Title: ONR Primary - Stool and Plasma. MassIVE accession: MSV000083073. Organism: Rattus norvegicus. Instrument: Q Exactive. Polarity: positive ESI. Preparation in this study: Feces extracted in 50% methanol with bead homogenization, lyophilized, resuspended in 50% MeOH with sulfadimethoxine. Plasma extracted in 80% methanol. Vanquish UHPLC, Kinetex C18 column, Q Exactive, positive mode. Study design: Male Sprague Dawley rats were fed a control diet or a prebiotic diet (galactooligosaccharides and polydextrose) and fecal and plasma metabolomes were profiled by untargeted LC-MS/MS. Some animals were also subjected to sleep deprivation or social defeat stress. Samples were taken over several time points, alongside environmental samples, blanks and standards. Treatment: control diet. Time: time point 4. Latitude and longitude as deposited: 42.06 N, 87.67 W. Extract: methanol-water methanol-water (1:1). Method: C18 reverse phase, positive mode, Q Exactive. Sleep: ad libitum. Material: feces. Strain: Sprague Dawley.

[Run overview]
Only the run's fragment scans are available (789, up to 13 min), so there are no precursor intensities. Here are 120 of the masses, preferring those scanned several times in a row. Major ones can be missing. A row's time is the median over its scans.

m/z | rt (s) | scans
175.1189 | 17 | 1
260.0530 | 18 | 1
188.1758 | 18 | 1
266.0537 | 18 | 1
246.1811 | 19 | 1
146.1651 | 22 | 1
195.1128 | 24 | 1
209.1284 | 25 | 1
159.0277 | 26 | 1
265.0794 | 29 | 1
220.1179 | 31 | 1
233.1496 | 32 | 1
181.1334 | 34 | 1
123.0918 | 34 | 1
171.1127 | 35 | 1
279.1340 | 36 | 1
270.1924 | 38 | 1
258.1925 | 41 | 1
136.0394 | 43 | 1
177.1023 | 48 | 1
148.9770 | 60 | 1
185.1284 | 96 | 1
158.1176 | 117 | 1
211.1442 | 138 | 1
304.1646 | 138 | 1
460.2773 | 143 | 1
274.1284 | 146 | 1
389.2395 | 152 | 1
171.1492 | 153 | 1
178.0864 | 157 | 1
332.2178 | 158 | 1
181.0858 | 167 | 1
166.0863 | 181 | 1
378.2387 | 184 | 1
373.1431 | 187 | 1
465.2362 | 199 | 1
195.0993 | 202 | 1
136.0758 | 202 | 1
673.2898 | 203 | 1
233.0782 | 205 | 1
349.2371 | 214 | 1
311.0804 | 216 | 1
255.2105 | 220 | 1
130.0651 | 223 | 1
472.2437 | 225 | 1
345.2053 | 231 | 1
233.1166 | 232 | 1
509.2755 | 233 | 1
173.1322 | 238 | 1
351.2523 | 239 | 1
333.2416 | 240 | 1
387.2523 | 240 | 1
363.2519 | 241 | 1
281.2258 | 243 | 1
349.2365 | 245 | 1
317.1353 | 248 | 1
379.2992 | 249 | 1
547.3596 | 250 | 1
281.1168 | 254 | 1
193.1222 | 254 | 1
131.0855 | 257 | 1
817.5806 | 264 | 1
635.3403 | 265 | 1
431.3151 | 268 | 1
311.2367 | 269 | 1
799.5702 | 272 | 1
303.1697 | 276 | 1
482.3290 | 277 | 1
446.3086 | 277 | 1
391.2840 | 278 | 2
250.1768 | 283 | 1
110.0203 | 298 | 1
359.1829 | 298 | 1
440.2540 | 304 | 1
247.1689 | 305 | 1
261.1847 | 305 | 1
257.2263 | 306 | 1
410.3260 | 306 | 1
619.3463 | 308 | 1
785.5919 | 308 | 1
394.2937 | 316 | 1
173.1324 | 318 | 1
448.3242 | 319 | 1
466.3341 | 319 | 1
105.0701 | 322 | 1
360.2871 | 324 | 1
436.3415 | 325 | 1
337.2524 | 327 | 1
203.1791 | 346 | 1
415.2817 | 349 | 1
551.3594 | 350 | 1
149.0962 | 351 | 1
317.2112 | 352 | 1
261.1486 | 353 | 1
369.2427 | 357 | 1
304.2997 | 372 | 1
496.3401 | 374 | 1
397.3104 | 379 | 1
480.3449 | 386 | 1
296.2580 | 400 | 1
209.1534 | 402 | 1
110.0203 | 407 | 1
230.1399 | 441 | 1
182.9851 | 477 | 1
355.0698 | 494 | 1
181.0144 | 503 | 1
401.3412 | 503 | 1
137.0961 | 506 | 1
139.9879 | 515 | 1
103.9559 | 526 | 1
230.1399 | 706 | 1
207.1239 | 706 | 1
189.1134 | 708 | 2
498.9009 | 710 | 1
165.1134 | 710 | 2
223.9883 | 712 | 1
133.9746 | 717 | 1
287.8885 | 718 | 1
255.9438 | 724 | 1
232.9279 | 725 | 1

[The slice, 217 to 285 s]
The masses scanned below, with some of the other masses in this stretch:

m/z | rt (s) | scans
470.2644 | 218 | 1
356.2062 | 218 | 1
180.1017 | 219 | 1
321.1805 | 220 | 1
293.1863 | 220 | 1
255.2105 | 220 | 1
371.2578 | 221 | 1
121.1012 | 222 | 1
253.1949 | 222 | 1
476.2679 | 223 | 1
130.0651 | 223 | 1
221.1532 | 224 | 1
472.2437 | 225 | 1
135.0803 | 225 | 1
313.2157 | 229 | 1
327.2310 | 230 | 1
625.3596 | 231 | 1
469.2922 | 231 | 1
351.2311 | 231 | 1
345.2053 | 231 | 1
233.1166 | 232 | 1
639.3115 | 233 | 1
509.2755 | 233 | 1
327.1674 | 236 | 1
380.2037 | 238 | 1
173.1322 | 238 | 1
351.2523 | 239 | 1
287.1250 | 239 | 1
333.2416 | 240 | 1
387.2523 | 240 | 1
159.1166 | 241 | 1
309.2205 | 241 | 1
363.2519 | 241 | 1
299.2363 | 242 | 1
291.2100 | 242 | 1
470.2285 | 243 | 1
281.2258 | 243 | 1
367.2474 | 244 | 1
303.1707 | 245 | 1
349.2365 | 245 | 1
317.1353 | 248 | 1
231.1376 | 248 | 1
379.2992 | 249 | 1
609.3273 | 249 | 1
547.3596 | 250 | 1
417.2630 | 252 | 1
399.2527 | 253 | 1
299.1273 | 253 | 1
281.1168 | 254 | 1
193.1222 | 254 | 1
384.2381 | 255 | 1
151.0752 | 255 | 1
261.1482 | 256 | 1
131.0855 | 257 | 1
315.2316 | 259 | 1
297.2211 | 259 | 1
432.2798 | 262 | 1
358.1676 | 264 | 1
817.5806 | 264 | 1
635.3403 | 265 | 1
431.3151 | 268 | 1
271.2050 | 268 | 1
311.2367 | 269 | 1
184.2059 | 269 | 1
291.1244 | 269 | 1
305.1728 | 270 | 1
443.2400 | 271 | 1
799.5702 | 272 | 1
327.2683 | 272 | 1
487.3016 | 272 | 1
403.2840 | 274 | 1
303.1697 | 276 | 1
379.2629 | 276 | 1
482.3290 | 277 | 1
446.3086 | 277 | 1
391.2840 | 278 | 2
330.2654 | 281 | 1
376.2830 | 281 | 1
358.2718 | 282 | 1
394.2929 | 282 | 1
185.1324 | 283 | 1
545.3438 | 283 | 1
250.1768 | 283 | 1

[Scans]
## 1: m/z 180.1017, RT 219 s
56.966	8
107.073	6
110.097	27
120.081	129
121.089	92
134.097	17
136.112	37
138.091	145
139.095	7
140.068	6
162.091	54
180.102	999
Ion formula C10H14NO2+; adduct and structure open. (p = 0.99).
Peaks:
  110.097 C7H12N+ loss of C3H2O2
  120.081 C8H10N+ loss of C2H4O2
  121.089 C8H11N+•
  134.097 C9H12N+ loss of CH2O2
  136.112 C9H14N+ loss of CO2
  138.091 C8H12NO+ loss of C2H2O
  162.091 C10H12NO+ loss of H2O
  180.102 precursor

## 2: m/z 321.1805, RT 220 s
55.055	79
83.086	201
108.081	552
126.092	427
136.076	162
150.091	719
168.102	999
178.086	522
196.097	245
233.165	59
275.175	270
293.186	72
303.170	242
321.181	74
Likely formula C17H24N2O4 ([M+H]+, ion C17H25N2O4+). (p = 0.92).
Peaks:
  55.055 C4H7+
  83.086 C6H11+
  108.081 C7H10N+
  126.092 C7H12NO+
  136.076 C8H10NO+
  150.091 C9H12NO+
  168.102 C9H14NO2+
  178.086 C10H12NO2+
  196.097 C10H14NO3+
  233.165 C14H21N2O+ loss of C3H4O3
  275.175 C16H23N2O2+ loss of CH2O2
  293.186 C16H25N2O3+ loss of CO
  303.170 C17H23N2O3+ loss of H2O
  321.181 precursor

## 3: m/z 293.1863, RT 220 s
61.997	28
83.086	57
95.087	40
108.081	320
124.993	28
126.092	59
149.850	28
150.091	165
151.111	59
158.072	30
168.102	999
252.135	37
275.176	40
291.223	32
Ion formula C16H25N2O3+; adduct and structure open. (p = 0.98).
Peaks:
  83.086 C6H11+
  108.081 C7H10N+
  126.092 C7H12NO+
  150.091 C9H12NO+
  151.111 C10H15O+
  168.102 C9H14NO2+
  275.176 C16H23N2O2+ loss of H2O

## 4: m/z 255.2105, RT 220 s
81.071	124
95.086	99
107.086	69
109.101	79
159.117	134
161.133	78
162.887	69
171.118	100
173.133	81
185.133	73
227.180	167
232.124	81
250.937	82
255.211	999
Best ion formula, uncertain: C19H27+. (p = 0.78).
Possible structures for C19H26 [M+H]+ (probability):
  0.08 CCC1C2C3CC4(CCC34)C2C23CC(C4CC2C4)C13
  0.06 CC12C=CCC=C1CCC1C2=CCC2(C)CCCC12
  0.06 CC12C=CCC1C1=CC=C3CCCCC3(C)C1CC2
  0.04 C=C(C=CC(C)=CC)C(C)(C)C1=CC=C(C)C=CC1
  0.76 other
Peaks:
  81.071 C6H9+
  95.086 C7H11+
  107.086 C8H11+
  109.101 C8H13+
  159.117 C12H15+ loss of C7H12
  161.133 C12H17+ loss of C7H10
  171.118 C13H15+ loss of C6H12
  173.133 C13H17+ loss of C6H10
  185.133 C14H17+ loss of C5H10
  227.180 C17H23+ loss of C2H4
  255.211 precursor

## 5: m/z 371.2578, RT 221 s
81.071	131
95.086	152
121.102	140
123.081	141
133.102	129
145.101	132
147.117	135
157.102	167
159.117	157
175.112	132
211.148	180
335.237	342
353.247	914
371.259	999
Ion formula C24H35O3+; adduct and structure open. (p = 1.00). Class: Steroids and steroid derivatives.
Peaks:
  81.071 C6H9+
  95.086 C7H11+
  121.102 C9H13+
  123.081 C8H11O+
  133.102 C10H13+
  145.101 C11H13+
  147.117 C11H15+
  157.102 C12H13+
  159.117 C12H15+
  175.112 C12H15O+
  211.148 C16H19+
  335.237 C24H31O+ loss of 2 H2O
  353.247 C24H33O2+ loss of H2O
  371.259 precursor

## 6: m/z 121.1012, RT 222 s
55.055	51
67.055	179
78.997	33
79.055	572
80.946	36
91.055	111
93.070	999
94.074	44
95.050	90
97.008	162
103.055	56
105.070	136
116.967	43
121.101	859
Ion formula C9H13+; adduct and structure open. May be an in-source fragment. (p = 1.00).
Peaks:
  55.055 C4H7+ loss of C5H6
  67.055 C5H7+ loss of C4H6
  79.055 C6H7+ loss of C3H6
  91.055 C7H7+ loss of C2H6
  93.070 C7H9+ loss of C2H4
  105.070 C8H9+ loss of CH4
  121.101 precursor

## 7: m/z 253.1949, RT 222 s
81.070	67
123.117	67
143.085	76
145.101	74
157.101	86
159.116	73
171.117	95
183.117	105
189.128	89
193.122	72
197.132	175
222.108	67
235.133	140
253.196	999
Ion formula C19H25+; adduct and structure open. (p = 0.99).
Possible structures for C19H28O2 [M+H-2H2O]+ (probability):
  0.18 Dehydroepiandrosterone, CC12CCC3C(CC=C4CC(O)CCC43C)C1CCC2=O
  0.05 CC12CCCC1C1=CC=C3CC(O)CCC3(C)C1C(O)C2
  0.77 other
Peaks:
  81.070 C6H9+
  123.117 C9H15+
  143.085 C11H11+
  145.101 C11H13+
  157.101 C12H13+ loss of C7H12
  159.116 C12H15+ loss of C7H10
  171.117 C13H15+ loss of C6H10
  183.117 C14H15+ loss of C5H10
  197.132 C15H17+ loss of C4H8
  253.196 precursor

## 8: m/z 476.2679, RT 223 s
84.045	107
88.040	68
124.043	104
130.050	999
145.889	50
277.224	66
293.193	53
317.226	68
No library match. Formula: undetermined. By mass alone: 130.050 C5H8NO3+, 88.040 C3H6NO2+, 84.045 C4H6NO+.

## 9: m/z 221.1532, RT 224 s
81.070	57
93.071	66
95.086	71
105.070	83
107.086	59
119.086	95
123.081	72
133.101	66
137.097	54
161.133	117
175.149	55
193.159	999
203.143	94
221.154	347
Ion formula C14H21O2+; adduct and structure open. (p = 1.00).
Peaks:
  81.070 C6H9+
  93.071 C7H9+
  95.086 C7H11+
  105.070 C8H9+
  107.086 C8H11+
  119.086 C9H11+
  123.081 C8H11O+ loss of C6H10O
  133.101 C10H13+ loss of C4H8O2
  137.097 C9H13O+ loss of C5H8O
  161.133 C12H17+ loss of C2H4O2
  175.149 C13H19+ loss of CH2O2
  193.159 C13H21O+ loss of CO
  203.143 C14H19O+ loss of H2O
  221.154 precursor

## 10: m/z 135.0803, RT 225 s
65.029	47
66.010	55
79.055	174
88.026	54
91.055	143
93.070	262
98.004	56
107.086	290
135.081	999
Ion formula C9H11O+; adduct and structure open. (p = 1.00).
Peaks:
  66.010 C4H2O+•
  79.055 C6H7+ loss of C3H4O
  91.055 C7H7+ loss of C2H4O
  93.070 C7H9+ loss of C2H2O
  107.086 C8H11+ loss of CO
  135.081 precursor

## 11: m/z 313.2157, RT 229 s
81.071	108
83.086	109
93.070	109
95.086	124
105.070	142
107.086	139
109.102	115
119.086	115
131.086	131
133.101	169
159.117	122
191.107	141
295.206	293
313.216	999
Ion formula C21H29O2+; adduct and structure open. (p = 1.00).
Possible structures (probability):
  0.09 Alfadolone, CC12CC(=O)C3C(CCC4CC(O)CCC43C)C1CCC2C(=O)CO as [M+H-2H2O]+
  0.05 dydrogesterone, CC(=O)C1CCC2C3C=CC4=CC(=O)CCC4(C)C3CCC12C as [M+H]+
  0.86 other
Peaks:
  81.071 C6H9+
  83.086 C6H11+
  93.070 C7H9+
  95.086 C7H11+
  105.070 C8H9+
  107.086 C8H11+
  109.102 C8H13+
  119.086 C9H11+
  131.086 C10H11+
  133.101 C10H13+
  159.117 C12H15+
  191.107 C12H15O2+
  295.206 C21H27O+ loss of H2O
  313.216 precursor

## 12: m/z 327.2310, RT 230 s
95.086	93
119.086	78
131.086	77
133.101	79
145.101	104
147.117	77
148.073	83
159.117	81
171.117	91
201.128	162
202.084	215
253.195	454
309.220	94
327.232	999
Ion formula C22H31O2+; adduct and structure open. (p = 1.00).
Peaks:
  95.086 C7H11+
  119.086 C9H11+
  131.086 C10H11+
  133.101 C10H13+
  145.101 C11H13+
  147.117 C11H15+
  159.117 C12H15+
  171.117 C13H15+
  201.128 C14H17O+
  253.195 C19H25+ loss of C3H6O2
  327.232 precursor

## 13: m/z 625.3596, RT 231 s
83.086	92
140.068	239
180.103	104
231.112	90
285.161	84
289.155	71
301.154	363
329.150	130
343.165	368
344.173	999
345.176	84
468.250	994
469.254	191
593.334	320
Likely formula C34H48N4O7 ([M+H]+, ion C34H49N4O7+). (p = 0.97). Class: Tetrapyrroles and derivatives.
Peaks:
  83.086 C6H11+
  180.103 C10H14NO2+
  285.161 C17H21N2O2+
  289.155 C16H21N2O3+
  329.150 C18H21N2O4+
  343.165 C19H23N2O4+
  468.250 C26H34N3O5+
  593.334 C33H45N4O6+ loss of CH4O

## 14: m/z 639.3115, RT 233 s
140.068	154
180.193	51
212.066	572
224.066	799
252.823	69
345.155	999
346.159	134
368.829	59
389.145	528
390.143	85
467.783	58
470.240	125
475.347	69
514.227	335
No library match. Formula: undetermined.

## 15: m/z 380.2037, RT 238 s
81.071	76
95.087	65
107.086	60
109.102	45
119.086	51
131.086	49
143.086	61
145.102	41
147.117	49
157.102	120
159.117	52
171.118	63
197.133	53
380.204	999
Best ion formula, uncertain: C18H31NNaO6+. This ion alone may not settle the call. (p = 0.64).
Peaks:
  81.071 C6H9+
  95.087 C7H11+
  107.086 C8H11+
  109.102 C8H13+
  119.086 C9H11+
  131.086 C10H11+
  143.086 C11H11+
  145.102 C11H13+
  147.117 C11H15+
  157.102 C12H13+
  159.117 C12H15+
  171.118 C13H15+
  197.133 C15H17+
  380.204 precursor

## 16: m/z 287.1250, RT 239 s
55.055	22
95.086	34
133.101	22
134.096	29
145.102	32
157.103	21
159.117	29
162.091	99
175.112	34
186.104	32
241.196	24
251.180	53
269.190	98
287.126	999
Likely formula C15H20O4 ([M+Na]+, ion C15H20NaO4+).

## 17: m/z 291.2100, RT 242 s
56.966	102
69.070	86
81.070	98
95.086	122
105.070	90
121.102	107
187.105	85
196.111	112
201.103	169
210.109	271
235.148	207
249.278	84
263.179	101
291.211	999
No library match. Formula: undetermined. Precursor loses C2H4 to 263.179, C4H8 to 235.148. By mass alone: 121.102 C9H13+, 105.070 C8H9+, 95.086 C7H11+, 81.070 C6H9+, 69.070 C5H9+.

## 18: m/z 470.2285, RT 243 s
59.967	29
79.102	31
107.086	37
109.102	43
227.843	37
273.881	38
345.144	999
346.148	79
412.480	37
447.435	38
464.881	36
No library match. Tentative formulas, best first: C25H32N3O6+ 0.10.

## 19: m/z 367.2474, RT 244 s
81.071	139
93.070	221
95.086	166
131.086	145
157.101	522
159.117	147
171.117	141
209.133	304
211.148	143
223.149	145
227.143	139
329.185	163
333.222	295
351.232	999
Likely formula C21H34O5 ([M+H]+, ion C21H35O5+). Much of the strong signal is not assigned to this ion.

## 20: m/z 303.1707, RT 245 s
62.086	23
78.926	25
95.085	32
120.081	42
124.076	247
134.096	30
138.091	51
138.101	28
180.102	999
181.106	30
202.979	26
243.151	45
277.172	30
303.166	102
Best ion formula, uncertain: C17H23N2O3+. (p = 0.53).
Peaks:
  120.081 C8H10N+
  124.076 C7H10NO+
  138.091 C8H12NO+
  180.102 C10H14NO2+
  243.151 C15H19N2O+ loss of C2H4O2

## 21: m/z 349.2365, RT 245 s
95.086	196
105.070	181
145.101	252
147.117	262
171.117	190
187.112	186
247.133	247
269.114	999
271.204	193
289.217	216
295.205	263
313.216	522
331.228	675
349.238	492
Likely formula C21H32O4 ([M+H]+, ion C21H33O4+). (p = 0.74).
Possible structures for C21H32O4 [M+H]+ (probability):
  0.10 CC(=O)C1(O)CCC2C3CCC4CC(O)CCC4(C)C3C(=O)CC21C
  0.08 Alfadolone, CC12CC(=O)C3C(CCC4CC(O)CCC43C)C1CCC2C(=O)CO
  0.05 CC(=O)C1CCC2C3CCC4CC(O)C(O)CC4(C)C3C(=O)CC12C
  0.77 other
Peaks:
  95.086 C7H11+
  105.070 C8H9+
  145.101 C11H13+
  147.117 C11H15+
  171.117 C13H15+
  187.112 C13H15O+
  247.133 C15H19O3+
  289.217 C19H29O2+ loss of C2H4O2
  313.216 C21H29O2+ loss of 2 H2O
  331.228 C21H31O3+ loss of H2O
  349.238 precursor

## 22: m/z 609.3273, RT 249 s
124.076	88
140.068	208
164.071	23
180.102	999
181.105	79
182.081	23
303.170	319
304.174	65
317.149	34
Best ion formula, uncertain: C33H45N4O7+. (p = 0.87). Class: Tetrapyrroles and derivatives.
Peaks:
  124.076 C7H10NO+
  180.102 C10H14NO2+
  303.170 C17H23N2O3+

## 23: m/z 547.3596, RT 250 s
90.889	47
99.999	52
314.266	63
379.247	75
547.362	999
Best ion formula, uncertain: C30H52NaO7+. A better scan would help confirm this.

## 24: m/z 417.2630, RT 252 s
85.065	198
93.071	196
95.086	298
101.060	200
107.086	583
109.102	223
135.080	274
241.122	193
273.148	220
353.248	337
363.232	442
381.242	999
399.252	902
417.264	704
Ion formula C25H37O5+; adduct and structure open. (p = 1.00).
Peaks:
  85.065 C5H9O+
  93.071 C7H9+
  95.086 C7H11+
  101.060 C5H9O2+
  107.086 C8H11+
  109.102 C8H13+
  135.080 C9H11O+
  241.122 C16H17O2+
  273.148 C17H21O3+
  353.248 C24H33O2+ loss of CH2O2 + H2O
  363.232 C25H31O2+ loss of 3 H2O
  417.264 precursor

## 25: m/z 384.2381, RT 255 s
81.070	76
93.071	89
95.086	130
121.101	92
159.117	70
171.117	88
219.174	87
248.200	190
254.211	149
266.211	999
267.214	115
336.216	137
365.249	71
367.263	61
Best ion formula, uncertain: C20H34NO6+. (p = 0.76).
Peaks:
  81.070 C6H9+
  93.071 C7H9+
  95.086 C7H11+
  121.101 C9H13+
  159.117 C12H15+
  171.117 C13H15+
  219.174 C15H23O+
  266.211 C16H28NO2+

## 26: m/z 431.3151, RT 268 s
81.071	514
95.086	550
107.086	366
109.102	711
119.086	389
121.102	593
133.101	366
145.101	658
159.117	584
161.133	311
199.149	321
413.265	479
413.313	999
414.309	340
Ion formula C27H43O4+; adduct and structure open. (p = 0.97).
Possible structures for C27H42O4 [M+H]+ (probability):
  0.07 CC1=C(CCC(C)CO)OC2CC3C4CCC5CC(O)CCC5(C)C4CC(=O)C3(C)C12
  0.04 Hecogenin, CC1CCC2(OC1)OC1CC3C4CCC5CC(O)CCC5(C)C4CC(=O)C3(C)C1C2C
  0.89 other
Peaks:
  81.071 C6H9+
  95.086 C7H11+
  107.086 C8H11+
  109.102 C8H13+
  119.086 C9H11+
  121.102 C9H13+
  133.101 C10H13+
  145.101 C11H13+
  159.117 C12H15+
  161.133 C12H17+
  199.149 C15H19+

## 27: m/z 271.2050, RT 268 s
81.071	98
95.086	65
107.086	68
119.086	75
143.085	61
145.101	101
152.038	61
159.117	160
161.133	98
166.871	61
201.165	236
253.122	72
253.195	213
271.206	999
[M+H-H2O]+ of C19H28O2; a weak lead is androstanedione, CC12CCC3C(CCC4CC(=O)CCC43C)C1CCC2=O or something close to it. (p = 0.51). Class: Steroids and steroid derivatives.
Possible structures (probability):
  0.38 androstanedione, CC12CCC3C(CCC4CC(=O)CCC43C)C1CCC2=O as [M+H-H2O]+
  0.12 CC12CCCCC1=CCC1C2=CCC2(C)C(=O)CCC12 as [M+H]+
  0.07 CC12CCC3C(CCC4CC(=O)CCC43C)C1CC(=O)C2 as [M+H-H2O]+
  0.05 CC12CCC3C(C(O)CC4CC(=O)CCC43C)C1CCC2O as [M+H-2H2O]+
  0.05 CC12CCC3C(CCC4CCC(=O)CC43C)C1CCC2=O as [M+H-H2O]+
  0.33 other
Peaks:
  81.071 C6H9+
  95.086 C7H11+
  107.086 C8H11+
  119.086 C9H11+
  143.085 C11H11+
  145.101 C11H13+
  159.117 C12H15+
  161.133 C12H17+
  201.165 C15H21+ loss of C4H6O
  253.195 C19H25+ loss of H2O
  271.206 precursor

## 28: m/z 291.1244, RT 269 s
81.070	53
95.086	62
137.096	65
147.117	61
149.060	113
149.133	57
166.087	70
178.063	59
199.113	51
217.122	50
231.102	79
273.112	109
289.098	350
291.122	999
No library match. Formula: undetermined. By mass alone: 149.133 C11H17+, 147.117 C11H15+, 137.096 C9H13O+, 95.086 C7H11+, 81.070 C6H9+.

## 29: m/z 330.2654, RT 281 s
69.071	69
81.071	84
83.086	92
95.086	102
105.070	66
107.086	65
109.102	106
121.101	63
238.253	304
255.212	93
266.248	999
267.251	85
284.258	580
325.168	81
Best ion formula, uncertain: C18H36NO4+. (p = 0.61).
Possible structures for C18H35NO4 [M+H]+ (probability):
  0.44 2-aminooctadecanedioic acid, NC(CCCCCCCCCCCCCCCC(=O)O)C(=O)O
  0.03 CCCCCCCCCCCCNC(CCCC(=O)O)C(=O)O
  0.53 other
Peaks:
  69.071 C5H9+
  81.071 C6H9+
  83.086 C6H11+
  95.086 C7H11+
  105.070 C8H9+
  107.086 C8H11+
  109.102 C8H13+
  121.101 C9H13+
  238.253 C16H32N+ loss of C2H4O4
  266.248 C17H32NO+ loss of CH2O2 + H2O
  284.258 C17H34NO2+ loss of CH2O2

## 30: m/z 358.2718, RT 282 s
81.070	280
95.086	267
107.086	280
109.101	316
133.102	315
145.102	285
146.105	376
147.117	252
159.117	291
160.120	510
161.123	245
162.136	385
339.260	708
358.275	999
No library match. Formula: undetermined. By mass alone: 147.117 C11H15+, 145.102 C11H13+, 133.102 C10H13+, 109.101 C8H13+, 107.086 C8H11+, 81.070 C6H9+.

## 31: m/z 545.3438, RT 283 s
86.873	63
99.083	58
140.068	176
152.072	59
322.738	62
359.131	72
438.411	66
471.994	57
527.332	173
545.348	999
Best ion formula, uncertain: C30H50NaO7+. A better scan would help confirm this.

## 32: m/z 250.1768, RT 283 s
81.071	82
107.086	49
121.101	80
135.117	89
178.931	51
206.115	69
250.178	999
Best ion formula, uncertain: C13H25NNaO2+. This ion alone may not settle the call. (p = 0.60).
Peaks:
  81.071 C6H9+
  107.086 C8H11+
  121.101 C9H13+
  135.117 C10H15+
  206.115 C10H17NNaO2+ loss of C3H8
  250.178 precursor

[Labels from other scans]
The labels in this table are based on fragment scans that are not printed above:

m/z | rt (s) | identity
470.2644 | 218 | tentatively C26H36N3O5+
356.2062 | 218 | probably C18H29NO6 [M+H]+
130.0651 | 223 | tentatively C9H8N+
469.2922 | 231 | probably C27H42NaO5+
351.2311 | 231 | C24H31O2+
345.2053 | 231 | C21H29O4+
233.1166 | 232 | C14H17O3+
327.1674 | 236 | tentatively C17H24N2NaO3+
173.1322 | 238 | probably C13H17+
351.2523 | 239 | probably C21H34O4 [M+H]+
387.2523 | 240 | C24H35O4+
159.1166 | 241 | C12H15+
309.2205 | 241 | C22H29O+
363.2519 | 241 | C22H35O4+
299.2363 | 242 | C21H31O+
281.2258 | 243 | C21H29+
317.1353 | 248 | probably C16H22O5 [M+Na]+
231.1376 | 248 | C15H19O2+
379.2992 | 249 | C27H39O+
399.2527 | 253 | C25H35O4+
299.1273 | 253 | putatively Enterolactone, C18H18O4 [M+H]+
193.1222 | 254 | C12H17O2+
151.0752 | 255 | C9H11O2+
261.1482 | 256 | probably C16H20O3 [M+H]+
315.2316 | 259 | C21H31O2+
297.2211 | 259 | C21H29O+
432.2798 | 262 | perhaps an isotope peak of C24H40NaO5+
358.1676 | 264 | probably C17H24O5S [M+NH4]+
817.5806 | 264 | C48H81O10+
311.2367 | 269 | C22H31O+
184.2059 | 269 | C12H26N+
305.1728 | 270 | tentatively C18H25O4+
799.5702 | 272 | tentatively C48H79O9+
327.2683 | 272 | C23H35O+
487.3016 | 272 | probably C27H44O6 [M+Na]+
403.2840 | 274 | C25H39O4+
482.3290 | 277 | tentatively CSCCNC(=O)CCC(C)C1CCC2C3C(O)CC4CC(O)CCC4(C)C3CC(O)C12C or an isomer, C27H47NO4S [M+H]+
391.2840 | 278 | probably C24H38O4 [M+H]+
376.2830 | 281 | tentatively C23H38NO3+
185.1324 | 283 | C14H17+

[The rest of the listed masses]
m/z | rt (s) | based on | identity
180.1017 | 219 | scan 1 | C10H14NO2+
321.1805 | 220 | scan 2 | probably C17H24N2O4 [M+H]+
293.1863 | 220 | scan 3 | C16H25N2O3+
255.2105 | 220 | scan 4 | tentatively C19H27+
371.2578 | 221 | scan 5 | C24H35O3+
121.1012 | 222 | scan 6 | C9H13+
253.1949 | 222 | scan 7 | C19H25+
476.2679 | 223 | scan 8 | unknown
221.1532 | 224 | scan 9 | C14H21O2+
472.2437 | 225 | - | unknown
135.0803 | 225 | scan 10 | C9H11O+
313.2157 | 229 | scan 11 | C21H29O2+
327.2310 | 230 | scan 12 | C22H31O2+
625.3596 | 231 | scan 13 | probably C34H48N4O7 [M+H]+
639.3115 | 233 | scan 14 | unknown
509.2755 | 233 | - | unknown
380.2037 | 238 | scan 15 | tentatively C18H31NNaO6+
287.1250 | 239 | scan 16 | probably C15H20O4 [M+Na]+
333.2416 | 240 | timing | probably [M+H-H2O]+ of the molecule that gives 351.2523 (C21H34O4)
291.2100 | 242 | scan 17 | unknown
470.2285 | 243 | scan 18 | unknown
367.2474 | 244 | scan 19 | probably C21H34O5 [M+H]+ (the spectrum may be mixed)
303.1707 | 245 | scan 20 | tentatively C17H23N2O3+
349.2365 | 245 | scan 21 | probably C21H32O4 [M+H]+
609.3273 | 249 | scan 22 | tentatively C33H45N4O7+
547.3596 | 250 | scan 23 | tentatively C30H52NaO7+
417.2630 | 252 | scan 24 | C25H37O5+
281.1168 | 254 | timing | probably [M+H-H2O]+ of the molecule that gives 299.1273 (putatively Enterolactone)
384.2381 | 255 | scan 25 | tentatively C20H34NO6+
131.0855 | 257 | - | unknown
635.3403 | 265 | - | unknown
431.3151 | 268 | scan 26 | C27H43O4+
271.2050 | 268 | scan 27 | tentatively androstanedione or an isomer, C19H28O2 [M+H-H2O]+
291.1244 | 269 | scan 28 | unknown
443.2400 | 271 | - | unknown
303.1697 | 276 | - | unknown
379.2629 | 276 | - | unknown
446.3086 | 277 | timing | probably [M+H-2H2O]+ of the molecule that gives 482.3290 (C27H47NO4S)
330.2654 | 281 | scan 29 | tentatively C18H36NO4+
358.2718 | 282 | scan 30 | unknown
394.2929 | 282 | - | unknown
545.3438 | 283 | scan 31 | tentatively C30H50NaO7+
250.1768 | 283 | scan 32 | tentatively C13H25NNaO2+

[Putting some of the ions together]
- At 239 s, 2 masses probably come from one molecule, C21H34O4: 351.2523 [M+H]+ and 333.2416 [M+H-H2O]+.
- At 253 s, 2 masses probably come from one molecule, putatively Enterolactone (C18H18O4): 299.1273 [M+H]+ and 281.1168 [M+H-H2O]+.
- At 277 s, 2 masses probably come from one molecule, tentatively CSCCNC(=O)CCC(C)C1CCC2C3C(O)CC4CC(O)CCC4(C)C3CC(O)C12C or an isomer (C27H47NO4S): 482.3290 [M+H]+ and 446.3086 [M+H-2H2O]+.